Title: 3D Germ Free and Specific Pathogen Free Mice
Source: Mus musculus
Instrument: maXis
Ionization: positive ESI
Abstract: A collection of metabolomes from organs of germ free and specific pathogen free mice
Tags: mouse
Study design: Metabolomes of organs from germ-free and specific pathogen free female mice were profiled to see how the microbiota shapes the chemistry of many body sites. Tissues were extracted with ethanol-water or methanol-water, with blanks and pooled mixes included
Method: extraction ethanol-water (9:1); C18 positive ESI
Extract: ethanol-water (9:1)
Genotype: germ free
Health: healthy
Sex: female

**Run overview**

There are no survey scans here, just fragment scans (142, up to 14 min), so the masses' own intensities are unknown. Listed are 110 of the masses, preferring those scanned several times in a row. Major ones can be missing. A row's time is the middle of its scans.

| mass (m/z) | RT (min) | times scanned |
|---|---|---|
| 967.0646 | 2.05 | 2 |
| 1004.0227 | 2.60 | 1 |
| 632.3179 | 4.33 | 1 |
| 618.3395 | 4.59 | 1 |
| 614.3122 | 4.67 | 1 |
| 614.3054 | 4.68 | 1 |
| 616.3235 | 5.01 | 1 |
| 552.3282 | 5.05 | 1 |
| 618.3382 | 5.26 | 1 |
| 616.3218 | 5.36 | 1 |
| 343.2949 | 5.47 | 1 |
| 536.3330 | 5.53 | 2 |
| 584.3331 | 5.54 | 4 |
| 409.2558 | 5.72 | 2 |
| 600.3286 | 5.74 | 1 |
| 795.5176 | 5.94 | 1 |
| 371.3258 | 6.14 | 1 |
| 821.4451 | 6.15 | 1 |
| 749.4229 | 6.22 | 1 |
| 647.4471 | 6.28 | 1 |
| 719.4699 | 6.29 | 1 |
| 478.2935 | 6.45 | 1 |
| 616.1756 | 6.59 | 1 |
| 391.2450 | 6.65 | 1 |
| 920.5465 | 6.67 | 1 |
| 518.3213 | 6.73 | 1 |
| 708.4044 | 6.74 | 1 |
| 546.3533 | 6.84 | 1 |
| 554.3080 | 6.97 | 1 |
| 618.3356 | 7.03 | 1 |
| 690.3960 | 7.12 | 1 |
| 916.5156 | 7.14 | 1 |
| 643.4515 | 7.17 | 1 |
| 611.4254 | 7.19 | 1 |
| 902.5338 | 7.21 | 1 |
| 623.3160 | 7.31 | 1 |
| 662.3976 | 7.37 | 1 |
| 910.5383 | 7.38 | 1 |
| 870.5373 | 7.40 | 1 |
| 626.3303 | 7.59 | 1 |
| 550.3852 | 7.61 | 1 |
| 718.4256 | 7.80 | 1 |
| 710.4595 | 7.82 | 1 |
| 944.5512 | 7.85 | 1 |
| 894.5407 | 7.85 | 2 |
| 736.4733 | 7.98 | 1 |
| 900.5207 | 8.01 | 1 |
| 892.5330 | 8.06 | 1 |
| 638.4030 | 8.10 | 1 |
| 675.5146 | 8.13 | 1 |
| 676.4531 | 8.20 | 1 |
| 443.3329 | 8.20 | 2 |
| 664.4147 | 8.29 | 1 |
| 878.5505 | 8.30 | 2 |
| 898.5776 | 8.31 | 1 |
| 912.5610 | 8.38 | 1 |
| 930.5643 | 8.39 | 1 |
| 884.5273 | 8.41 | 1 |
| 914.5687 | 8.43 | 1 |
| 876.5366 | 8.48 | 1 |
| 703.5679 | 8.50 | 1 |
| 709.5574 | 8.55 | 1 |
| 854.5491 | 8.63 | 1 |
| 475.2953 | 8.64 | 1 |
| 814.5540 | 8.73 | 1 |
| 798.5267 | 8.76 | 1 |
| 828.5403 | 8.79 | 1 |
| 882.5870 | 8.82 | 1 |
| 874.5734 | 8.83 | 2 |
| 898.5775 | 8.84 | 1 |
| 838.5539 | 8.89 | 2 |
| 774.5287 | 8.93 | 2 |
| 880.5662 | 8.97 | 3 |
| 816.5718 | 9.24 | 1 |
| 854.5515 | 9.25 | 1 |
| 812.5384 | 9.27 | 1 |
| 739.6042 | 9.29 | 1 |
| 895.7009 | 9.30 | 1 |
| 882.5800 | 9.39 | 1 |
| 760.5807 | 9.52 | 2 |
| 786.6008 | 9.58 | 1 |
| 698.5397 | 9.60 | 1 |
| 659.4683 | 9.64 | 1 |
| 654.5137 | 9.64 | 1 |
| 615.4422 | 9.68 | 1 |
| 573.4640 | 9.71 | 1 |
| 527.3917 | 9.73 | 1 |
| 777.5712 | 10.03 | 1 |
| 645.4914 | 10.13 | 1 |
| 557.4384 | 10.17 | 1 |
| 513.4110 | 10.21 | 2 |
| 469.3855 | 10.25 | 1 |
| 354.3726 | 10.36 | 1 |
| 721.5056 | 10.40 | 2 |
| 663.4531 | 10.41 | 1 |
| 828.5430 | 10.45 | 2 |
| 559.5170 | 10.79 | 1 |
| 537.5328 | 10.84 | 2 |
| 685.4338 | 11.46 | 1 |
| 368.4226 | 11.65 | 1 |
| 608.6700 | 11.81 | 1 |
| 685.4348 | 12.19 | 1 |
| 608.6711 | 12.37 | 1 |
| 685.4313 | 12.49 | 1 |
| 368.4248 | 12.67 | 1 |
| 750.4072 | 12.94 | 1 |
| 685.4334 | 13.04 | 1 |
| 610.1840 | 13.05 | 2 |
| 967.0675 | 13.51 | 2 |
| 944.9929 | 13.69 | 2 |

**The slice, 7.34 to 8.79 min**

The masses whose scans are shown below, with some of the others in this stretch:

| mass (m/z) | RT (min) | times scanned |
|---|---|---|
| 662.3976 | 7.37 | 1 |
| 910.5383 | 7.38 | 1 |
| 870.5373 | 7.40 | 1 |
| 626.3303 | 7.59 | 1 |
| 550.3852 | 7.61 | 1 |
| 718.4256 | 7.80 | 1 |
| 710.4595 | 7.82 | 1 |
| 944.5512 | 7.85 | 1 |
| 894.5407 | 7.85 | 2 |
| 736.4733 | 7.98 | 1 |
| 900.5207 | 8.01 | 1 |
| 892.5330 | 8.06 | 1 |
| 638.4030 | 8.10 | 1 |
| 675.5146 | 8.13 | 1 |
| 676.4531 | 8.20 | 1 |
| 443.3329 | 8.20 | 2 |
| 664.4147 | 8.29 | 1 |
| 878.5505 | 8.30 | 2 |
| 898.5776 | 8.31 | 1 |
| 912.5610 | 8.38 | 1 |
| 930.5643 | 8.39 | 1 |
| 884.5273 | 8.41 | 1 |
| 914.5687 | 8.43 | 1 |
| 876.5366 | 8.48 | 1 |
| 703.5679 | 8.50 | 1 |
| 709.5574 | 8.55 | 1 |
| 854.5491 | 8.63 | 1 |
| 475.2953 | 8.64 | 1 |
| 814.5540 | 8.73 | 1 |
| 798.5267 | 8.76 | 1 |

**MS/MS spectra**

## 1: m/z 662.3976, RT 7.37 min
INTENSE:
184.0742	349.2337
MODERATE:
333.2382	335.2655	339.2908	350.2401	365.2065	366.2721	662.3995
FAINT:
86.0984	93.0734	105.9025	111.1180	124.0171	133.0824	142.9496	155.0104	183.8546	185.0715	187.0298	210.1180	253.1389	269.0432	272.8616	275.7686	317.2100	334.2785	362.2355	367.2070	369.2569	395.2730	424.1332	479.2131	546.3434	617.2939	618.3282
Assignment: Best ion formula, uncertain: C33H61NO10P+. This scan alone may not settle the call.
Annotated peaks:
  m/z 155.0104 C3H8O5P+
  m/z 317.2100 C20H29O3+
  m/z 339.2908 C21H39O3+
  m/z 365.2065 C17H34O6P+
  m/z 369.2569 C21H38O3P+
  m/z 395.2730 C23H40O3P+
  m/z 662.3995 precursor

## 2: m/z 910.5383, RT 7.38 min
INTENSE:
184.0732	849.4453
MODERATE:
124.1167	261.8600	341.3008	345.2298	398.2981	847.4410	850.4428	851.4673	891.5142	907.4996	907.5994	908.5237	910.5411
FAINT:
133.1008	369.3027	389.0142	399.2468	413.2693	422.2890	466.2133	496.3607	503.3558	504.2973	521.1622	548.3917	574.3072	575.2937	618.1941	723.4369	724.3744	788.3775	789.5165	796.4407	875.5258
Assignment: Best ion formula, uncertain: C46H82NNaO13P+. Another ion of the same compound would help confirm this.

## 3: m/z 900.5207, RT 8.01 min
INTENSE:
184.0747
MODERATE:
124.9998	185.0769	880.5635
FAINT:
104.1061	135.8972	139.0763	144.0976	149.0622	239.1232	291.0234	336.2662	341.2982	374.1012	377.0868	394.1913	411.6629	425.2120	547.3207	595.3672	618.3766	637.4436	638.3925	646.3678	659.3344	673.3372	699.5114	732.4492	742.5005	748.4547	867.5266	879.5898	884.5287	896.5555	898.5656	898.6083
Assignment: Fragments with one fitting formula: 139.0763 C8H11O2+, 104.1061 C5H14NO+.

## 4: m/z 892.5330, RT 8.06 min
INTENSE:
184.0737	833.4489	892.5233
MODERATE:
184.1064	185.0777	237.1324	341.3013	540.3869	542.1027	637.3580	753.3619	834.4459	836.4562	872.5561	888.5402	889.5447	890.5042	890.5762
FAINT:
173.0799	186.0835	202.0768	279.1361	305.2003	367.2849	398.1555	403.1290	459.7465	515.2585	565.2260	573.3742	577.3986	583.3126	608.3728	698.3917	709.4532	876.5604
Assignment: Best ion formula, uncertain: C48H79NO12P+.

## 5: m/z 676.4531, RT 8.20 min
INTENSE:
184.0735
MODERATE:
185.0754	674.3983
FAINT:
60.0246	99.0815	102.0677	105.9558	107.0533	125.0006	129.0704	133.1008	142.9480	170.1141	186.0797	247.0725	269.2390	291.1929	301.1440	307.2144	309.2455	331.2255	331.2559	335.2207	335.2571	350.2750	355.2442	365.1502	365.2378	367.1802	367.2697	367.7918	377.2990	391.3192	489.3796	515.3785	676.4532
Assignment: Best ion formula, uncertain: C35H67NO9P+.
Annotated peaks:
  m/z 125.0006 C2H6O4P+
  m/z 129.0704 C10H9+
  m/z 133.1008 C10H13+
  m/z 247.0725 C10H16O5P+
  m/z 301.1440 C18H21O4+
  m/z 331.2255 C21H31O3+
  m/z 335.2207 C20H31O4+
  m/z 335.2571 C21H35O3+
  m/z 355.2442 C27H31+
  m/z 365.1502 C19H26O5P+
  m/z 391.3192 C25H43O3+
  m/z 676.4532 precursor

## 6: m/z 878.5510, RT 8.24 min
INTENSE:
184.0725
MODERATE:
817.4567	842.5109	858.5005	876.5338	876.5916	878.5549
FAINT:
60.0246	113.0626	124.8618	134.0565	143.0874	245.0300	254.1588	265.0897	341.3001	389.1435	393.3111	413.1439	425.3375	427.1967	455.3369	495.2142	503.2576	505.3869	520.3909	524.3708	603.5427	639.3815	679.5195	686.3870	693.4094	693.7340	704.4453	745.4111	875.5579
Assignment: Tentatively the lipid PC 40:8;O3 (C48H80NO11P, [M+H]+).
Annotated peaks:
  m/z 245.0300 C9H9O8+
  m/z 254.1588 C10H24NO6+
  m/z 393.3111 C21H46O4P+
  m/z 425.3375 C22H50O5P+
  m/z 455.3369 C26H47O6+
  m/z 495.2142 C25H36O8P+
  m/z 503.2576 C28H40O6P+
  m/z 505.3869 C31H53O5+
  m/z 520.3909 C31H55NO3P+
  m/z 679.5195 C44H72O3P+
  m/z 693.4094 C38H62O9P+
  m/z 704.4453 C36H67NO10P+
  m/z 842.5109 C48H75O10P+•
  m/z 878.5549 precursor

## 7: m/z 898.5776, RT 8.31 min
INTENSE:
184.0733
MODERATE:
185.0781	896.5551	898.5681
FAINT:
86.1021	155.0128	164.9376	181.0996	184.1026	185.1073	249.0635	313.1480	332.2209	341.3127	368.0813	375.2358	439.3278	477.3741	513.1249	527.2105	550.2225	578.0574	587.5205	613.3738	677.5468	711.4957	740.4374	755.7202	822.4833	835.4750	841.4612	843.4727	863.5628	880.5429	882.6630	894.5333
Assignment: Best ion formula, uncertain: C48H85NO12P+. Class: Glycerophospholipids.
Annotated peaks:
  m/z 181.0996 C7H18O3P+
  m/z 313.1480 C12H25O9+
  m/z 332.2209 C20H30NO3+
  m/z 375.2358 C19H35O7+
  m/z 439.3278 C22H47O8+
  m/z 477.3741 C33H49O2+
  m/z 587.5205 C42H67O+
  m/z 711.4957 C40H72O8P+

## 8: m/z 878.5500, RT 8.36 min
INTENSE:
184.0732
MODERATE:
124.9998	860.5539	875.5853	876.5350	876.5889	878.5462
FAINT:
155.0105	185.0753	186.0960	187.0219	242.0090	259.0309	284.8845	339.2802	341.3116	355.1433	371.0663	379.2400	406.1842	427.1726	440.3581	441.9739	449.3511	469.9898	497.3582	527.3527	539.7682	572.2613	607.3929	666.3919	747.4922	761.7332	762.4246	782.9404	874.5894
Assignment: Tentatively the lipid PC 40:8;O3 (C48H80NO11P, [M+H]+).
Annotated peaks:
  m/z 124.9998 C2H6O4P+
  m/z 155.0105 C3H8O5P+
  m/z 371.0663 C19H16O6P+
  m/z 497.3582 C25H54O7P+
  m/z 572.2613 C27H43NO10P+
  m/z 878.5462 precursor

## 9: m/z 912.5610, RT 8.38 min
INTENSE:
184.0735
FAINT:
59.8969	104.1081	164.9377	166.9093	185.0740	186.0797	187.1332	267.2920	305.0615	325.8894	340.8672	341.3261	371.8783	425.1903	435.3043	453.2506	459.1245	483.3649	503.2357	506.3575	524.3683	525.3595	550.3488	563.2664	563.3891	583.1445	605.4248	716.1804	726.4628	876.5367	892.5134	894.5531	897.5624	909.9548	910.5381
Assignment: Best ion formula, uncertain: C48H83NO13P+. This scan alone may not settle the call.
Annotated peaks:
  m/z 187.1332 C10H19O3+
  m/z 425.1903 C32H25O+
  m/z 483.3649 C35H47O+
  m/z 506.3575 C26H53NO6P+
  m/z 525.3595 C33H49O5+
  m/z 550.3488 C27H53NO8P+
  m/z 563.3891 C33H56O5P+
  m/z 605.4248 C32H61O10+
  m/z 876.5367 C48H79NO11P+ (loss of 2 H2O)
  m/z 894.5531 C48H81NO12P+ (loss of H2O)

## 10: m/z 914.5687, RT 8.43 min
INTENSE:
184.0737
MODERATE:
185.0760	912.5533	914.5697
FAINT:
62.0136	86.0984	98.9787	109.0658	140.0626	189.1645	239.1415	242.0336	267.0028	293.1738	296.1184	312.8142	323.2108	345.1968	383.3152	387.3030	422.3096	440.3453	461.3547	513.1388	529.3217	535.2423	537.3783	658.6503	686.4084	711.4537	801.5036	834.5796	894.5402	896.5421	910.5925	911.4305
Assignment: Best ion formula, uncertain: C48H85NO13P+. This scan alone may not settle the call.
Annotated peaks:
  m/z 189.1645 C14H21+
  m/z 293.1738 C17H25O4+
  m/z 383.3152 C23H43O4+
  m/z 537.3783 C31H53O7+
  m/z 801.5036 C46H74O9P+
  m/z 914.5697 precursor
Structure candidates for C48H84NO13P [M+H]+, most likely first:
  CCCCCC(O)C=CC1C(O)CC(O)C1CC(=O)CCCCC(=O)OC(COC(=O)CCCCCCCCCCc1oc(CCC)c(C)c1C)COP(=O)([O-])OCC[N+](C)(C)C: 0.08
  CCCCCC(O)C=CC1OC(O)CC(O)C1CC=CCCCC(=O)OC(COC(=O)CCCCCCCCCCc1oc(CCC)c(C)c1C)COP(=O)([O-])OCC[N+](C)(C)C: 0.07
  CCCCCC(O)C=CC1C(O)CC(O)C1CC(=O)CCCCC(=O)OCC(COP(=O)([O-])OCC[N+](C)(C)C)OC(=O)CCCCCCCCCCc1oc(CCC)c(C)c1C: 0.07
  CCCCCc1oc(CCCCCCCCC(=O)OCC(COP(=O)([O-])OCC[N+](C)(C)C)OC(=O)CCCCC(=O)CC2C(O)CC(O)C2C=CC(O)CCCCC)c(C)c1C: 0.04
  CCCCCc1oc(CCCCCCCCC(=O)OC(COC(=O)CCCCC(=O)CC2C(O)CC(O)C2C=CC(O)CCCCC)COP(=O)([O-])OCC[N+](C)(C)C)c(C)c1C: 0.03
  something else: 0.71

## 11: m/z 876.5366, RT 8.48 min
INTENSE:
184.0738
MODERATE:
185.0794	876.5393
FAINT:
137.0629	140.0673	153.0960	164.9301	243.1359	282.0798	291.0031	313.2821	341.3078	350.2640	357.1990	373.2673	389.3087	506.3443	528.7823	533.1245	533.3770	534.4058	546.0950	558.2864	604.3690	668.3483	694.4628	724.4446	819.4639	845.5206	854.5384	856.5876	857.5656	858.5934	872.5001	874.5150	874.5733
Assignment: Probably PC 40:9;O3, C48H78NO11P, as [M+H]+.
Annotated peaks:
  m/z 243.1359 C9H24O5P+
  m/z 533.3770 C32H54O4P+
  m/z 534.4058 C32H57NO3P+
  m/z 876.5393 precursor

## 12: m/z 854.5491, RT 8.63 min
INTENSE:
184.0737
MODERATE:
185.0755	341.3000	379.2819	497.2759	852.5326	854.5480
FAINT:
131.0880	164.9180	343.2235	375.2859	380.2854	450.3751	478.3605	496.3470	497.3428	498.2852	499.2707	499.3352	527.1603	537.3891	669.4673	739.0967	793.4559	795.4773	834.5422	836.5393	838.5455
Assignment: Tentatively the lipid PC 38:6;O3 (C46H80NO11P, [M+H]+). This scan alone may not settle the call.
Annotated peaks:
  m/z 343.2235 C15H36O6P+
  m/z 379.2819 C23H39O4+
  m/z 450.3751 C31H48NO+
  m/z 498.2852 C22H45NO9P+
  m/z 499.3352 C31H48O3P+
  m/z 537.3891 C28H58O7P+
  m/z 669.4673 C34H70O10P+
  m/z 795.4773 C43H72O11P+ (loss of C3H9N)
  m/z 836.5393 C46H79NO10P+ (loss of H2O)
  m/z 854.5480 precursor

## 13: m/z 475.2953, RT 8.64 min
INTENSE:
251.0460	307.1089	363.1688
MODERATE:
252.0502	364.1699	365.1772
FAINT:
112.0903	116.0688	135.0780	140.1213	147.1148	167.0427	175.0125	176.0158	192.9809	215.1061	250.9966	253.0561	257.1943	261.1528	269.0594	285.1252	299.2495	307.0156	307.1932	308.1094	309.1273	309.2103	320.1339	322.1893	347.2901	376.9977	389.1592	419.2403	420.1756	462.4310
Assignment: Best ion formula, uncertain: C28H44O4P+. This scan alone may not settle the call.
Annotated peaks:
  m/z 251.0460 C12H12O4P+
  m/z 285.1252 C14H22O4P+
  m/z 307.1089 C16H20O4P+
Structure candidates for C28H43O4P [M+H]+, most likely first:
  CC(C)(C)CC(C)(C)c1ccc(OP(=O)(O)Oc2ccc(C(C)(C)CC(C)(C)C)cc2)cc1: 0.13
  bis(2,4-ditert-butylphenyl) hydrogen phosphate, CC(C)(C)c1ccc(OP(=O)(O)Oc2ccc(C(C)(C)C)cc2C(C)(C)C)c(C(C)(C)C)c1: 0.07
  bis(4-tert-butylphenyl) 2-ethylhexyl phosphate, CCCCC(CC)COP(=O)(Oc1ccc(C(C)(C)C)cc1)Oc1ccc(C(C)(C)C)cc1: 0.03
  something else: 0.77

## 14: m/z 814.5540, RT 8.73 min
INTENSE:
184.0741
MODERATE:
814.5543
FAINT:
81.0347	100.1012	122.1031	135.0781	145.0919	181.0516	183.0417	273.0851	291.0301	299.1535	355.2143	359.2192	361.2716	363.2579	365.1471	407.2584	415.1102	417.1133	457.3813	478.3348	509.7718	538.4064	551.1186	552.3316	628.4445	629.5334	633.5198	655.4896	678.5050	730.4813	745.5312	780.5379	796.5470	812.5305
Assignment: Best ion formula, uncertain: C44H81NO10P+. This scan alone may not settle the call.
Annotated peaks:
  m/z 183.0417 C5H12O5P+
  m/z 359.2192 C15H36O7P+
  m/z 361.2716 C23H37O3+
  m/z 407.2584 C27H35O3+
  m/z 457.3813 C27H54O3P+
  m/z 552.3316 C26H51NO9P+
  m/z 629.5334 C37H73O7+
  m/z 730.4813 C42H69NO7P+
  m/z 796.5470 C44H79NO9P+ (loss of H2O)
  m/z 814.5543 precursor

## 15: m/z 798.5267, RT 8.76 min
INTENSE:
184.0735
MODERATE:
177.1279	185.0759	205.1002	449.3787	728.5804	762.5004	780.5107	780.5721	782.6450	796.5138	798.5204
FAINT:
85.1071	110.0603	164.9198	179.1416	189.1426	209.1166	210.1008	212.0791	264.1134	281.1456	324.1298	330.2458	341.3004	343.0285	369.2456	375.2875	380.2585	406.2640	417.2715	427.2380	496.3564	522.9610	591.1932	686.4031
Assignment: Best ion formula, uncertain: C43H77NO10P+. Class: Glycerophospholipids.
Annotated peaks:
  m/z 110.0603 C6H8NO+
  m/z 177.1279 C12H17O+
  m/z 205.1002 C16H13+
  m/z 209.1166 C12H17O3+
  m/z 375.2875 C24H39O3+
  m/z 380.2585 C25H34NO2+
  m/z 427.2380 C26H36O3P+
  m/z 449.3787 C32H49O+
  m/z 496.3564 C28H51NO4P+
  m/z 686.4031 C35H61NO10P+

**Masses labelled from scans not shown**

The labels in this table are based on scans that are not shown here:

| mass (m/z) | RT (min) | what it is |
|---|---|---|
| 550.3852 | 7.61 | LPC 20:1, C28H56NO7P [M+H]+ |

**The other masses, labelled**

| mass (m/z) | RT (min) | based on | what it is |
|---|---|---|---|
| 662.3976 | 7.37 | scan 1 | tentatively C33H61NO10P+ |
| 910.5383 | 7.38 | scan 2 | tentatively C46H82NNaO13P+ |
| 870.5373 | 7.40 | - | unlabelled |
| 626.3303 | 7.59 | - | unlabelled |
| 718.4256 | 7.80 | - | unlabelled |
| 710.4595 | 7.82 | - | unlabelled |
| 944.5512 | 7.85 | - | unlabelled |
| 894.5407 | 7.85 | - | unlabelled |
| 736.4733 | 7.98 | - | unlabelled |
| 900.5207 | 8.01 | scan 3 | unlabelled |
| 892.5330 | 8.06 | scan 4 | tentatively C48H79NO12P+ |
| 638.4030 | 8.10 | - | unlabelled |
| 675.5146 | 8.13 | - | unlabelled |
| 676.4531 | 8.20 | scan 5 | tentatively C35H67NO9P+ |
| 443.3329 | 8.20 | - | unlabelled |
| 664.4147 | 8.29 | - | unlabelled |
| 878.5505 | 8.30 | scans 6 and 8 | tentatively PC 40:8;O3, C48H80NO11P [M+H]+ |
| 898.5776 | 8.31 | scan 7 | tentatively C48H85NO12P+ |
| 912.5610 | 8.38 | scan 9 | tentatively C48H83NO13P+ |
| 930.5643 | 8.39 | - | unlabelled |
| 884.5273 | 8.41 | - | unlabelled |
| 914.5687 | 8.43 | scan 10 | tentatively C48H85NO13P+ |
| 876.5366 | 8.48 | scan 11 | likely PC 40:9;O3, C48H78NO11P [M+H]+ |
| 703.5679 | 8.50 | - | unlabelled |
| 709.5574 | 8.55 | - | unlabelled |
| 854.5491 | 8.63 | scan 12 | tentatively PC 38:6;O3, C46H80NO11P [M+H]+ |
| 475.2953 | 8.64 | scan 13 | tentatively C28H44O4P+ |
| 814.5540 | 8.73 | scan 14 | tentatively C44H81NO10P+ |
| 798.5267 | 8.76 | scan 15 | tentatively C43H77NO10P+ |